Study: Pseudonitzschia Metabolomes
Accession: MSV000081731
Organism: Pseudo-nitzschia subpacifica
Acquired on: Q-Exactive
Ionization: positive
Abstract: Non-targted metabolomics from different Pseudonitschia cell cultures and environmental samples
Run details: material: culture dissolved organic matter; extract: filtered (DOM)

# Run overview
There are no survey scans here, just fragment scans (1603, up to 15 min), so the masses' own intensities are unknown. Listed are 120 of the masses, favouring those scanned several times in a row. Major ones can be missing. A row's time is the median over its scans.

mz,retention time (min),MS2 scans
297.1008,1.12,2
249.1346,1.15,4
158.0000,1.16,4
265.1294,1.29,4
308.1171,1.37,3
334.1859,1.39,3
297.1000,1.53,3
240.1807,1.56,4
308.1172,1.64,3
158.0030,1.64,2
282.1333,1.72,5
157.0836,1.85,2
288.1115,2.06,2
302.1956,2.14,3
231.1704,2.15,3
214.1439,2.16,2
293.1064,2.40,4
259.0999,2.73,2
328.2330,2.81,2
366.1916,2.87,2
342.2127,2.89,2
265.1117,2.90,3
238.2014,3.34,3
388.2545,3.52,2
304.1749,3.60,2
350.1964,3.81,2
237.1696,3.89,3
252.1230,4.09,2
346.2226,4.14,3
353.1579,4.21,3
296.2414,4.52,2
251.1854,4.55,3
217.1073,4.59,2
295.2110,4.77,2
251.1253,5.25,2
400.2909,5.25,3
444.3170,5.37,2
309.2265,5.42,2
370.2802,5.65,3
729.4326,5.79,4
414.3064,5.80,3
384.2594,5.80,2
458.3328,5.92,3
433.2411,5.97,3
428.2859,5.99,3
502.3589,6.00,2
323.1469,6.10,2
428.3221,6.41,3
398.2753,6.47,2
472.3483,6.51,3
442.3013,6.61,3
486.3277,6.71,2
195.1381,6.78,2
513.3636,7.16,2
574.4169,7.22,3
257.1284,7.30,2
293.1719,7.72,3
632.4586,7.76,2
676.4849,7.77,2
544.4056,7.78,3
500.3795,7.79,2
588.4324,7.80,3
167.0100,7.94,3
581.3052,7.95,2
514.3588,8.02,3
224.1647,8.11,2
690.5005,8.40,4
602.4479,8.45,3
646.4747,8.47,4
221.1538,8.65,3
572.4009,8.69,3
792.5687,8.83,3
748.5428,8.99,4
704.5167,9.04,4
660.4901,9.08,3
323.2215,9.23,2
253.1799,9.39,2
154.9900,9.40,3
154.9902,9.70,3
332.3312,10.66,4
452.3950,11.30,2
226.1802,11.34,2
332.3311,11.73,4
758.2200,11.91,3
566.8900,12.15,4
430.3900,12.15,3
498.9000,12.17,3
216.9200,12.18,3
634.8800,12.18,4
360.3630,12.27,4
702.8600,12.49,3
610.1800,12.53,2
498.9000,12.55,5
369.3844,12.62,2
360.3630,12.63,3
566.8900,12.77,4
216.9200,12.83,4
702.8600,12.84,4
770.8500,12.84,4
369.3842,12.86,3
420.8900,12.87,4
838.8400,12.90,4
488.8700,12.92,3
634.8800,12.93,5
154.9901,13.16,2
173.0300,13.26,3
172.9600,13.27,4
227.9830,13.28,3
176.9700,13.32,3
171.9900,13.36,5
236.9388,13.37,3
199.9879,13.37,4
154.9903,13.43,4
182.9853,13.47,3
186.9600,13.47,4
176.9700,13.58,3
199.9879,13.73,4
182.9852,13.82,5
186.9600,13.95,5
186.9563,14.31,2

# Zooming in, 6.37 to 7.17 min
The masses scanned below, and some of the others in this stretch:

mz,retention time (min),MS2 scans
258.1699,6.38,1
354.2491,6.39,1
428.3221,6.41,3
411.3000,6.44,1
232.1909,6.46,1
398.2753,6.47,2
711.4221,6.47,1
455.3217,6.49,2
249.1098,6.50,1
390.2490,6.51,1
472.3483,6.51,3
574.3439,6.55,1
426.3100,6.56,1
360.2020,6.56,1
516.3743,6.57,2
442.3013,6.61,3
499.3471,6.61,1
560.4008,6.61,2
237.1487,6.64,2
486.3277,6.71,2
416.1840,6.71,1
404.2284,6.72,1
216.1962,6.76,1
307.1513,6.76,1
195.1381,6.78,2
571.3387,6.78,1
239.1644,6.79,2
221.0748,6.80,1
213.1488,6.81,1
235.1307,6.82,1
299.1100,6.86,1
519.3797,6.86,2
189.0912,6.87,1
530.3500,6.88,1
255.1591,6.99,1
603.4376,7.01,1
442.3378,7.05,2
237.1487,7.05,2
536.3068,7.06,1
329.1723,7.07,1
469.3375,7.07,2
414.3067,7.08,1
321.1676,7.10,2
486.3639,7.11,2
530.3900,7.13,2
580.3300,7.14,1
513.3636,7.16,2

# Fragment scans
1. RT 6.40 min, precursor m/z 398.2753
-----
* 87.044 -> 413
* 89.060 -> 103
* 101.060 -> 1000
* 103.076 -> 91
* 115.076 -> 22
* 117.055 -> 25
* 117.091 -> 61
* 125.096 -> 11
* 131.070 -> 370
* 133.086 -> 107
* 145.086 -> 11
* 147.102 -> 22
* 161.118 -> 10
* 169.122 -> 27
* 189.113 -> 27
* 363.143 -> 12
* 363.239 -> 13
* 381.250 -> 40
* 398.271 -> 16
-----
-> Likely formula C18H36O8 ([M+NH4]+, ion C18H40NO8+).
Fragment ions: 87.044 = C4H7O2+; 89.060 = C4H9O2+; 101.060 = C5H9O2+; 103.076 = C5H11O2+; 117.091 = C6H13O2+; 131.070 = C6H11O3+; 133.086 = C6H13O3+; 381.250 = C18H37O8+ (NH3 lost); 398.271 = C18H40NO8+ (precursor)

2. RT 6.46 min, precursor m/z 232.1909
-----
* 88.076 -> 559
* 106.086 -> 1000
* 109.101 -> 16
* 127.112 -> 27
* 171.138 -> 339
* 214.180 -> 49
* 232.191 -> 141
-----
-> Likely N,N-bis(2-hydroxyethyl)octanamide, CCCCCCCC(=O)N(CCO)CCO (C12H25NO3, [M+H]+).
Structure candidates for C12H25NO3 [M+H]+, most likely first: N,N-bis(2-hydroxyethyl)octanamide, CCCCCCCC(=O)N(CCO)CCO 0.78; not listed 0.22
Fragment ions: 88.076 = C4H10NO+; 106.086 = C4H12NO2+; 171.138 = C10H19O2+ (C2H7NO lost); 214.180 = C12H24NO2+ (H2O lost); 232.191 = C12H26NO3+ (precursor)

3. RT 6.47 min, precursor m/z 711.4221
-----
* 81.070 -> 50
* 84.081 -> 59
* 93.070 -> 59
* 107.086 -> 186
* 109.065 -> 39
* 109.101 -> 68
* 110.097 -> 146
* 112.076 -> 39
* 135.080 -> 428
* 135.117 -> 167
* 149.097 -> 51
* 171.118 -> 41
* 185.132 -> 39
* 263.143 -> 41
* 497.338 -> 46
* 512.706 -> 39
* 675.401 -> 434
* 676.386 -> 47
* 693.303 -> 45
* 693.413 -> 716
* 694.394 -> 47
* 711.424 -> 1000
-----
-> Ion formula probably C40H59N2O9+.
Fragment ions: 81.070 = C6H9+; 84.081 = C5H10N+; 93.070 = C7H9+; 107.086 = C8H11+; 109.065 = C7H9O+; 109.101 = C8H13+; 110.097 = C7H12N+; 112.076 = C6H10NO+; 135.080 = C9H11O+; 135.117 = C10H15+; 149.097 = C10H13O+; 171.118 = C13H15+; 185.132 = C14H17+; 263.143 = C19H19O+; 497.338 = C30H45N2O4+; 675.401 = C40H55N2O7+ (2 H2O lost); 676.386 = C40H54NO8+ (H2O + NH3 lost); 693.413 = C40H57N2O8+ (H2O lost); 694.394 = C40H56NO9+ (NH3 lost); 711.424 = C40H59N2O9+ (precursor)

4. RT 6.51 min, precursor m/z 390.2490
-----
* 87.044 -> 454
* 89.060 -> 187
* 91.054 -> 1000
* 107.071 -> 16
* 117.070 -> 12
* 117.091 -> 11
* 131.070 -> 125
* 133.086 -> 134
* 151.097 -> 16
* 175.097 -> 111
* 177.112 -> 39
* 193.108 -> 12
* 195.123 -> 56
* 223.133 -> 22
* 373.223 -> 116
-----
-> Likely OCCOCCOCCOCCOCCOCCOCc1ccccc1 (C19H32O7, [M+NH4]+).
Structure candidates for C19H32O7 [M+NH4]+, most likely first: OCCOCCOCCOCCOCCOCCOCc1ccccc1 0.74; not listed 0.26
Fragment ions: 87.044 = C4H7O2+; 89.060 = C4H9O2+; 91.054 = C7H7+ benzyl/tropylium; 131.070 = C6H11O3+; 133.086 = C6H13O3+; 175.097 = C8H15O4+; 195.123 = C8H19O5+; 373.223 = C19H33O7+ (NH3 lost)

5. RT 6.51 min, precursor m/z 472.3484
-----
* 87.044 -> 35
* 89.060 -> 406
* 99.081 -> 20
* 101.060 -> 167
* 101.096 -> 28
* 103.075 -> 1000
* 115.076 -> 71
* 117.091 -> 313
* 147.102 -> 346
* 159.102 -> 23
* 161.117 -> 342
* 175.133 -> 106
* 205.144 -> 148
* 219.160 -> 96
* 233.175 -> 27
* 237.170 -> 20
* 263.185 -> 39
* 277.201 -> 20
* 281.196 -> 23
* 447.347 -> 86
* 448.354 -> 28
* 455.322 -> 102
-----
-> Likely formula C22H46O9 ([M+NH4]+, ion C22H50NO9+).
Fragment ions: 89.060 = C4H9O2+; 101.060 = C5H9O2+; 103.075 = C5H11O2+; 115.076 = C6H11O2+; 117.091 = C6H13O2+; 147.102 = C7H15O3+; 161.117 = C8H17O3+; 175.133 = C9H19O3+; 205.144 = C10H21O4+; 219.160 = C11H23O4+; 455.322 = C22H47O9+ (NH3 lost)

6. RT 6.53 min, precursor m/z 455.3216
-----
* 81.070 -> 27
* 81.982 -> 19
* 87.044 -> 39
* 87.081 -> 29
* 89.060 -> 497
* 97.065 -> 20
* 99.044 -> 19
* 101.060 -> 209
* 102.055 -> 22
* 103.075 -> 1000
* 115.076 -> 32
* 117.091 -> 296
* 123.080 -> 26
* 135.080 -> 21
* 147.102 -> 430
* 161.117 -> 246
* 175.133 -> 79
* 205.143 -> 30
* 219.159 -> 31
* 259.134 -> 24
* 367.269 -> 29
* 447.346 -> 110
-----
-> Appears at about the same time as scan 5, and the two masses fit one molecule, C22H46O9, as [M+NH4]+ there and [M+H]+ here. The ion is then C22H47O9+.
Structure candidates for C22H46O9 [M+H]+, most likely first: OCCCOCCCOCCCOCCCOCCCOCCCOCCOCCO (in silico) 0.06; CC(CO)OCC(C)OCC(C)OCC(C)OCC(C)OCC(C)OCCOCCO (in silico) 0.05; not listed 0.89
Fragment ions: 89.060 = C4H9O2+; 101.060 = C5H9O2+; 103.075 = C5H11O2+; 117.091 = C6H13O2+; 147.102 = C7H15O3+; 161.117 = C8H17O3+; 175.133 = C9H19O3+

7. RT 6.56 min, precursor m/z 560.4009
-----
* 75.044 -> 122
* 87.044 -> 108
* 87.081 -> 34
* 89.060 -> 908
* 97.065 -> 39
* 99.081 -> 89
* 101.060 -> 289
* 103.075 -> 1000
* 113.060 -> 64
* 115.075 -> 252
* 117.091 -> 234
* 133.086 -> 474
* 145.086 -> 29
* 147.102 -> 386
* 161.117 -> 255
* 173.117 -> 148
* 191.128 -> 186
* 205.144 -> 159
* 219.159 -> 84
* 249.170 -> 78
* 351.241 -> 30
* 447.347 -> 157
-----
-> Likely formula C26H54O11 ([M+NH4]+, ion C26H58NO11+). Likely class: Organooxygen compounds.
Fragment ions: 75.044 = C3H7O2+; 87.044 = C4H7O2+; 89.060 = C4H9O2+; 99.081 = C6H11O+; 101.060 = C5H9O2+; 103.075 = C5H11O2+; 113.060 = C6H9O2+; 115.075 = C6H11O2+; 117.091 = C6H13O2+; 133.086 = C6H13O3+; 147.102 = C7H15O3+; 161.117 = C8H17O3+; 173.117 = C9H17O3+; 191.128 = C9H19O4+; 205.144 = C10H21O4+; 219.159 = C11H23O4+; 249.170 = C12H25O5+

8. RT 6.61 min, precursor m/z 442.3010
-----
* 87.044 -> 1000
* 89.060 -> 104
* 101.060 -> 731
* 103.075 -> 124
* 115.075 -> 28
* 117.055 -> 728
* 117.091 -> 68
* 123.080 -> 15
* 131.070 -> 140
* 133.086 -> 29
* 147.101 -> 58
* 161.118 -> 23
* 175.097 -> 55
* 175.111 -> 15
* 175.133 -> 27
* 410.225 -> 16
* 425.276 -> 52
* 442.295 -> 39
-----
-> Likely formula C20H40O9 ([M+NH4]+, ion C20H44NO9+).
Fragment ions: 87.044 = C4H7O2+; 89.060 = C4H9O2+; 101.060 = C5H9O2+; 103.075 = C5H11O2+; 117.055 = C5H9O3+; 117.091 = C6H13O2+; 131.070 = C6H11O3+; 147.101 = C7H15O3+; 175.097 = C8H15O4+; 425.276 = C20H41O9+ (NH3 lost)

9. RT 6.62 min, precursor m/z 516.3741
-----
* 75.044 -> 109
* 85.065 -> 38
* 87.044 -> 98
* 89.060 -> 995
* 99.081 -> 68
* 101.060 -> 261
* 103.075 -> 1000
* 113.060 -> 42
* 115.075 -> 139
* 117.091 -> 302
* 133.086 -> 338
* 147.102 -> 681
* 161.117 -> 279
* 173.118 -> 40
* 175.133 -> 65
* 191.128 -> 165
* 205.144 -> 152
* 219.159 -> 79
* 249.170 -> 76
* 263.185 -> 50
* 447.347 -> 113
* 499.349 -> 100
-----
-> Likely formula C24H50O10 ([M+NH4]+, ion C24H54NO10+).
Fragment ions: 75.044 = C3H7O2+; 87.044 = C4H7O2+; 89.060 = C4H9O2+; 99.081 = C6H11O+; 101.060 = C5H9O2+; 103.075 = C5H11O2+; 113.060 = C6H9O2+; 115.075 = C6H11O2+; 117.091 = C6H13O2+; 133.086 = C6H13O3+; 147.102 = C7H15O3+; 161.117 = C8H17O3+; 173.118 = C9H17O3+; 175.133 = C9H19O3+; 191.128 = C9H19O4+; 205.144 = C10H21O4+; 219.159 = C11H23O4+; 249.170 = C12H25O5+; 263.185 = C13H27O5+; 499.349 = C24H51O10+ (NH3 lost)

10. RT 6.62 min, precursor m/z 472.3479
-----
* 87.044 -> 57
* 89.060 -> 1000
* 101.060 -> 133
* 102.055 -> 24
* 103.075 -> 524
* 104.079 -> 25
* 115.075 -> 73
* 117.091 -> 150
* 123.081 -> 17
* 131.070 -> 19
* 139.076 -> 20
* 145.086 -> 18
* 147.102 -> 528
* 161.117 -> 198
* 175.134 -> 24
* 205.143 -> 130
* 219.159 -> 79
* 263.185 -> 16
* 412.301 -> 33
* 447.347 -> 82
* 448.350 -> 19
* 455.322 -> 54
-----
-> Likely formula C22H46O9 ([M+NH4]+, ion C22H50NO9+).
Fragment ions: 87.044 = C4H7O2+; 89.060 = C4H9O2+; 101.060 = C5H9O2+; 103.075 = C5H11O2+; 115.075 = C6H11O2+; 117.091 = C6H13O2+; 147.102 = C7H15O3+; 161.117 = C8H17O3+; 205.143 = C10H21O4+; 219.159 = C11H23O4+; 455.322 = C22H47O9+ (NH3 lost)

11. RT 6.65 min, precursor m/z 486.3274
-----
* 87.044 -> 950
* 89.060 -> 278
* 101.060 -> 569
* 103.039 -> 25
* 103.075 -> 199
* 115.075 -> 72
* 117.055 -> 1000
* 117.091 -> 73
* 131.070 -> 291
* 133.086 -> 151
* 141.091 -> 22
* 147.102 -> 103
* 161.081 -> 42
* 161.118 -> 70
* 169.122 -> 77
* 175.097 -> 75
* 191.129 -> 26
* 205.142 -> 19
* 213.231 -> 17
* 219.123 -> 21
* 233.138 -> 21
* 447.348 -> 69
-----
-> Likely formula C22H44O10 ([M+NH4]+, ion C22H48NO10+).
Structure candidates for C22H44O10 [M+NH4]+, most likely first: COCCOCCOCCOCCOCCOCCOCCOCCC(=O)OC(C)(C)C 0.16; CCCCOCCOCCOCCOCCOCCOCCOCCOCCC(=O)OC 0.11; CCOC(=O)CCOCCOCCOCCOCCOCCOCCOCCOC(C)C 0.05; not listed 0.68
Fragment ions: 87.044 = C4H7O2+; 89.060 = C4H9O2+; 101.060 = C5H9O2+; 103.075 = C5H11O2+; 115.075 = C6H11O2+; 117.055 = C5H9O3+; 117.091 = C6H13O2+; 131.070 = C6H11O3+; 133.086 = C6H13O3+; 147.102 = C7H15O3+; 161.081 = C7H13O4+; 161.118 = C8H17O3+; 169.122 = C10H17O2+; 175.097 = C8H15O4+

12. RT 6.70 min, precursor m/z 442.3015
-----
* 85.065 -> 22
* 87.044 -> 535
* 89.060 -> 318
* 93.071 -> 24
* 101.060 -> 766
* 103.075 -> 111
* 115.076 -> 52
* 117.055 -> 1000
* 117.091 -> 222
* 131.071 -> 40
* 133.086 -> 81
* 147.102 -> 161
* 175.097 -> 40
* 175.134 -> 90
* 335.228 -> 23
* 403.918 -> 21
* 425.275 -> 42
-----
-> Likely formula C20H40O9 ([M+NH4]+, ion C20H44NO9+).
Fragment ions: 87.044 = C4H7O2+; 89.060 = C4H9O2+; 101.060 = C5H9O2+; 103.075 = C5H11O2+; 115.076 = C6H11O2+; 117.055 = C5H9O3+; 117.091 = C6H13O2+; 133.086 = C6H13O3+; 147.102 = C7H15O3+; 175.097 = C8H15O4+; 175.134 = C9H19O3+; 425.275 = C20H41O9+ (NH3 lost)

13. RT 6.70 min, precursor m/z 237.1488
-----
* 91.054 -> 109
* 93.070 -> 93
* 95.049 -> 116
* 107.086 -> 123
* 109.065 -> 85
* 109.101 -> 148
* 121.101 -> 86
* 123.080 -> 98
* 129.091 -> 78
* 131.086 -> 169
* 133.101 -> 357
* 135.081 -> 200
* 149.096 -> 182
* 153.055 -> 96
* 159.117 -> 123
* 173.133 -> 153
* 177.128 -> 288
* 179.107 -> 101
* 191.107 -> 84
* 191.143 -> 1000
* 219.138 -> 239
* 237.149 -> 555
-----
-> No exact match. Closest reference: Quadrone, CC1(C)CC23C4COC(=O)C2CCC1C3CC4=O ([M+H]+ 249.1485), shifted by -12.0000 (-C). (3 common, 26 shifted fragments) That gives C14H20O3 ([M+H]+). The scaffold is a hypothesis.
Fragment ions: 91.054 = C7H7+; 93.070 = C7H9+; 95.049 = C6H7O+; 107.086 = C8H11+; 109.065 = C7H9O+; 109.101 = C8H13+; 121.101 = C9H13+; 123.080 = C8H11O+; 131.086 = C10H11+; 133.101 = C10H13+; 135.081 = C9H11O+; 149.096 = C10H13O+ (C4H8O2 lost); 159.117 = C12H15+ (C2H6O3 lost); 173.133 = C13H17+ (CH2O2 + H2O lost); 177.128 = C12H17O+ (C2H4O2 lost); 179.107 = C11H15O2+ (C3H6O lost); 191.107 = C12H15O2+ (C2H6O lost); 191.143 = C13H19O+ (CH2O2 lost); 219.138 = C14H19O2+ (H2O lost); 237.149 = C14H21O3+ (precursor)

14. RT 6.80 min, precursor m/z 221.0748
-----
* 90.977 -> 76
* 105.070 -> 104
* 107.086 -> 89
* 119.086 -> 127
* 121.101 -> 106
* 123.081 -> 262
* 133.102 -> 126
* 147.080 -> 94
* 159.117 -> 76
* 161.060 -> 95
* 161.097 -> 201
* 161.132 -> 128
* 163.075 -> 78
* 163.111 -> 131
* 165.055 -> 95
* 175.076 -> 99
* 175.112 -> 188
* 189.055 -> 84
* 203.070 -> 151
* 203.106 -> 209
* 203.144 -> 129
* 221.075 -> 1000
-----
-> By mass alone: 133.102 C10H13+, 121.101 C9H13+, 119.086 C9H11+, 107.086 C8H11+, 105.070 C8H9+.

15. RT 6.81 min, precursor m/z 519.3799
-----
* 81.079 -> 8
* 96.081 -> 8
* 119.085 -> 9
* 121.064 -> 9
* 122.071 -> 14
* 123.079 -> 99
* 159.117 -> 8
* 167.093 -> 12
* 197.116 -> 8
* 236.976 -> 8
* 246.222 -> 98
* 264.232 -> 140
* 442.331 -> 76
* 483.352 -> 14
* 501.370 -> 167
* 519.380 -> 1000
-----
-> Ion formula C30H51N2O5+; adduct and structure open.
Fragment ions: 96.081 = C6H10N+; 119.085 = C9H11+; 121.064 = C8H9O+; 159.117 = C12H15+; 246.222 = C17H28N+; 264.232 = C17H30NO+; 442.331 = C28H44NO3+ (C2H7NO2 lost); 501.370 = C30H49N2O4+ (H2O lost); 519.380 = C30H51N2O5+ (precursor)

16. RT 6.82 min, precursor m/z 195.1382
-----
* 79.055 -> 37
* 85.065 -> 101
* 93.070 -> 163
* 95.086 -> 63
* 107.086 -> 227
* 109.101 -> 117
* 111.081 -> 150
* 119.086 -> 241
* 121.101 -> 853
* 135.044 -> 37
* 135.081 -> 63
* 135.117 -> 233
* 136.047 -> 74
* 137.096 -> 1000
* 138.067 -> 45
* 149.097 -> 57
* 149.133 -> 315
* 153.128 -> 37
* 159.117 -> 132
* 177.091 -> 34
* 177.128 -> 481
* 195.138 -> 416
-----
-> Ion formula C12H19O2+; adduct and structure open.
Fragment ions: 85.065 = C5H9O+; 93.070 = C7H9+; 95.086 = C7H11+; 107.086 = C8H11+ (C4H8O2 lost); 109.101 = C8H13+ (C4H6O2 lost); 111.081 = C7H11O+ (C5H8O lost); 119.086 = C9H11+ (C3H8O2 lost); 121.101 = C9H13+ (C3H6O2 lost); 135.081 = C9H11O+ (C3H8O lost); 135.117 = C10H15+ (C2H4O2 lost); 137.096 = C9H13O+ (C3H6O lost); 149.097 = C10H13O+ (C2H6O lost); 149.133 = C11H17+ (CH2O2 lost); 159.117 = C12H15+ (2 H2O lost); 177.128 = C12H17O+ (H2O lost); 195.138 = C12H19O2+ (precursor)

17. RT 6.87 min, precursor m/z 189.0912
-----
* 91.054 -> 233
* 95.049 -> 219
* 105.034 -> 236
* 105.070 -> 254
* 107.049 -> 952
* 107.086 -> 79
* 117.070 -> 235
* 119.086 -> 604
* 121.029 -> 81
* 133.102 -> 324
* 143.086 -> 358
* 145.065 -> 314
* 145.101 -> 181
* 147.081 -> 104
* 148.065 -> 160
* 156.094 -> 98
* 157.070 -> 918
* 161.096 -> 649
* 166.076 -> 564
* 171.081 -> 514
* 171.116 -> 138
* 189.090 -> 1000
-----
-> Precursor loses H2O to 171.081, CO to 161.096, CO2 to 145.101, CH2O2 to 143.086. By mass alone: 145.101 C11H13+, 143.086 C11H11+, 133.102 C10H13+, 119.086 C9H11+, 117.070 C9H9+, 107.086 C8H11+, 107.049 C7H7O+, 105.070 C8H9+, 95.049 C6H7O+, 91.054 C7H7+. Commonly read as 91.054 (benzyl or tropylium), though other structures fit.

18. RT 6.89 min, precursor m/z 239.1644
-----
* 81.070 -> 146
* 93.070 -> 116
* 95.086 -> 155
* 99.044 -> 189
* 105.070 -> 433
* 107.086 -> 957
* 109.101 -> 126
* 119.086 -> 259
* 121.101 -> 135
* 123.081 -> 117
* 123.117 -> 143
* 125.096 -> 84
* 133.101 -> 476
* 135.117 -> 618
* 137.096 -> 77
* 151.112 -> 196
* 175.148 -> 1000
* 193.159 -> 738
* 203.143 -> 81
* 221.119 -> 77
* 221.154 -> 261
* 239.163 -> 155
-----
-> Likely formula C14H22O3 ([M+H]+, ion C14H23O3+).
Fragment ions: 81.070 = C6H9+; 93.070 = C7H9+; 95.086 = C7H11+; 99.044 = C5H7O2+; 105.070 = C8H9+; 107.086 = C8H11+; 109.101 = C8H13+; 119.086 = C9H11+; 121.101 = C9H13+; 123.081 = C8H11O+; 123.117 = C9H15+; 125.096 = C8H13O+; 133.101 = C10H13+; 135.117 = C10H15+; 137.096 = C9H13O+; 151.112 = C10H15O+ (C4H8O2 lost); 175.148 = C13H19+ (CH2O2 + H2O lost); 193.159 = C13H21O+ (CH2O2 lost); 203.143 = C14H19O+ (2 H2O lost); 221.154 = C14H21O2+ (H2O lost); 239.163 = C14H23O3+ (precursor)

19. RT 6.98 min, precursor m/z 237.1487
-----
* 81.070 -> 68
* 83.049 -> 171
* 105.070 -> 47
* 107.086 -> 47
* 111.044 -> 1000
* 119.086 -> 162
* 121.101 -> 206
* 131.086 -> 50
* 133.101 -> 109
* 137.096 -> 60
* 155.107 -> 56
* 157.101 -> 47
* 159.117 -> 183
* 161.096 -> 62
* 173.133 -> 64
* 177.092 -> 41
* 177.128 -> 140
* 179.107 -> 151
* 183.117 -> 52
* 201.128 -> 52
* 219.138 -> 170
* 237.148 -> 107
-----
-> Likely formula C14H20O3 ([M+H]+, ion C14H21O3+).
Fragment ions: 81.070 = C6H9+; 83.049 = C5H7O+; 105.070 = C8H9+; 107.086 = C8H11+; 111.044 = C6H7O2+; 119.086 = C9H11+; 121.101 = C9H13+; 131.086 = C10H11+; 133.101 = C10H13+; 137.096 = C9H13O+; 155.107 = C9H15O2+ (C5H6O lost); 157.101 = C12H13+; 159.117 = C12H15+ (C2H6O3 lost); 161.096 = C11H13O+ (C3H8O2 lost); 173.133 = C13H17+ (CH2O2 + H2O lost); 177.092 = C11H13O2+ (C3H8O lost); 177.128 = C12H17O+ (C2H4O2 lost); 179.107 = C11H15O2+ (C3H6O lost); 183.117 = C14H15+ (3 H2O lost); 201.128 = C14H17O+ (2 H2O lost); 219.138 = C14H19O2+ (H2O lost); 237.148 = C14H21O3+ (precursor)

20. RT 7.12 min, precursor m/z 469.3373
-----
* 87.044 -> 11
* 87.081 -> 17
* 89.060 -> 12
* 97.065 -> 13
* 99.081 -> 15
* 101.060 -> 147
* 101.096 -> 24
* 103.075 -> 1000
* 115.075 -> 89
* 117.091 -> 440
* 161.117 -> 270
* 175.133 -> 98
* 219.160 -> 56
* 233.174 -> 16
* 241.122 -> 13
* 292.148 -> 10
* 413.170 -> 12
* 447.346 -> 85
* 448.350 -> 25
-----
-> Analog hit: PPG (7) | CC(O)COC(C)COC(C)COC(C)COC(C)COC(C)COC(C)CO | [M+H]+ | delta +44.0262 | +C2H4O. 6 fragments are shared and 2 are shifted. Likely C23H48O9, observed as [M+H]+. The link is tentative.
Fragment ions: 89.060 = C4H9O2+; 99.081 = C6H11O+; 101.060 = C5H9O2+; 103.075 = C5H11O2+; 115.075 = C6H11O2+; 117.091 = C6H13O2+; 161.117 = C8H17O3+; 175.133 = C9H19O3+; 219.160 = C11H23O4+

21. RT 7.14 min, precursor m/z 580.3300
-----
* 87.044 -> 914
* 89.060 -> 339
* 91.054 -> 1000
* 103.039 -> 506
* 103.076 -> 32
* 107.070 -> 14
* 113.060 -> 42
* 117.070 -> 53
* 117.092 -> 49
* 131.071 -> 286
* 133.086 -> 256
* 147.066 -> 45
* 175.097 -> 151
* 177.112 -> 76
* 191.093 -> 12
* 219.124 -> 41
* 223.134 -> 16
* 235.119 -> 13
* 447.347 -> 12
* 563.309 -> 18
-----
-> Likely formula C27H46O12 ([M+NH4]+, ion C27H50NO12+). Likely class: Benzene and substituted derivatives.
Structure candidates for C27H46O12 [M+NH4]+, most likely first: O=C(O)COCCOCCOCCOCCOCCOCCOCCOCCOCCOCc1ccccc1 0.48; O=C(COCCOCCOCCOCCOCCOCCOCCOCCOCCO)OCc1ccccc1 (in silico) 0.05; not listed 0.47
Fragment ions: 87.044 = C4H7O2+; 89.060 = C4H9O2+; 91.054 = C7H7+; 103.039 = C4H7O3+; 113.060 = C6H9O2+; 117.070 = C9H9+; 117.092 = C6H13O2+; 131.071 = C6H11O3+; 133.086 = C6H13O3+; 147.066 = C6H11O4+; 175.097 = C8H15O4+; 177.112 = C8H17O4+; 219.124 = C10H19O5+

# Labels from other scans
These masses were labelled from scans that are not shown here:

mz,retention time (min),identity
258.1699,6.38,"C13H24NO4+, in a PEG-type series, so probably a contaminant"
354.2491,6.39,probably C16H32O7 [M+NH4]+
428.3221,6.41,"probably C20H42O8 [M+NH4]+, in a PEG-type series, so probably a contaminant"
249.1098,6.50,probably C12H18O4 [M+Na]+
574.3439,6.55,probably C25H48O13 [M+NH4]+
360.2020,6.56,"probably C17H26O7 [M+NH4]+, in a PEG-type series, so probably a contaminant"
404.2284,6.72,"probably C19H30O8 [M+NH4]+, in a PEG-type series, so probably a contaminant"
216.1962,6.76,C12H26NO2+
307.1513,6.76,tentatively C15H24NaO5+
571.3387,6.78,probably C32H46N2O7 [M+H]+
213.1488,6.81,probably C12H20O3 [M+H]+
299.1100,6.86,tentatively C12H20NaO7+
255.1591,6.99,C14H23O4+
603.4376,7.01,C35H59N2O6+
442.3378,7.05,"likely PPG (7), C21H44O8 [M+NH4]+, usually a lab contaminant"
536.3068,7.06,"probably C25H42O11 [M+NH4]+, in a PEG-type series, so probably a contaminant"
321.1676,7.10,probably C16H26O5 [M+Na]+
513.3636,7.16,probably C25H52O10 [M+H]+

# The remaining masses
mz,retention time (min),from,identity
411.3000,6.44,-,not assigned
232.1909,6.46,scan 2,"likely N,N-bis(2-hydroxyethyl)octanamide, C12H25NO3 [M+H]+, usually a lab contaminant"
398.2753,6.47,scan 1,probably C18H36O8 [M+NH4]+
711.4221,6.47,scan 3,tentatively C40H59N2O9+
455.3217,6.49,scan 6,probably C22H46O9 [M+H]+
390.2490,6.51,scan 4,"likely OCCOCCOCCOCCOCCOCCOCc1ccccc1, C19H32O7 [M+NH4]+, usually a lab contaminant"
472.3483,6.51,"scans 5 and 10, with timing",probably [M+NH4]+ of the molecule that gives 455.3217 (C22H46O9)
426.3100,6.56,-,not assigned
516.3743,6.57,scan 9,"probably C24H50O10 [M+NH4]+, in a PEG-type series, so probably a contaminant"
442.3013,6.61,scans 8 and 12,probably C20H40O9 [M+NH4]+
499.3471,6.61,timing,"probably [M+H]+ of the molecule that gives 516.3743 (C24H50O10), in a PEG-type series, so probably a contaminant"
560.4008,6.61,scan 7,"probably C26H54O11 [M+NH4]+, in a PEG-type series, so probably a contaminant"
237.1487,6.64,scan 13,probably C14H20O3 [M+H]+
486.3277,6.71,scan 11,probably C22H44O10 [M+NH4]+
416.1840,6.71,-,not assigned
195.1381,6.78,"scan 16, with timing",probably [M+H-H2O]+ of the molecule that gives 213.1488 (C12H20O3)
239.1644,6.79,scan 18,probably C14H22O3 [M+H]+
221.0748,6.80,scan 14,not assigned
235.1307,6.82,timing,probably [M+Na]+ of the molecule that gives 213.1488 (C12H20O3)
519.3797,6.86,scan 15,C30H51N2O5+
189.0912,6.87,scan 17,not assigned
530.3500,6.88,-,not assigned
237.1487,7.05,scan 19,probably C14H20O3 [M+H]+
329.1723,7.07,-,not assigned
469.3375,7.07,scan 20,probably C23H48O9 [M+H]+
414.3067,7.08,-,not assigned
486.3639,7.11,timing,probably [M+NH4]+ of the molecule that gives 469.3375 (C23H48O9)
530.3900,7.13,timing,probably [M+NH4]+ of the molecule that gives 513.3636 (C25H52O10)
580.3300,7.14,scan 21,probably C27H46O12 [M+NH4]+

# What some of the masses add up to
- At 6.49 min, 2 masses probably come from one molecule, C22H46O9: 455.3217 [M+H]+ and 472.3483 [M+NH4]+.
- At 6.57 min, 2 masses probably come from one molecule, C24H50O10, in a PEG-type series, so probably a contaminant: 516.3743 [M+NH4]+ and 499.3471 [M+H]+.
- At 6.81 min, 3 masses probably come from one molecule, C12H20O3: 213.1488 [M+H]+, 235.1307 [M+Na]+ and 195.1381 [M+H-H2O]+.
- At 7.07 min, 2 masses probably come from one molecule, C23H48O9: 469.3375 [M+H]+ and 486.3639 [M+NH4]+.
- At 7.16 min, 2 masses probably come from one molecule, C25H52O10: 513.3636 [M+H]+ and 530.3900 [M+NH4]+.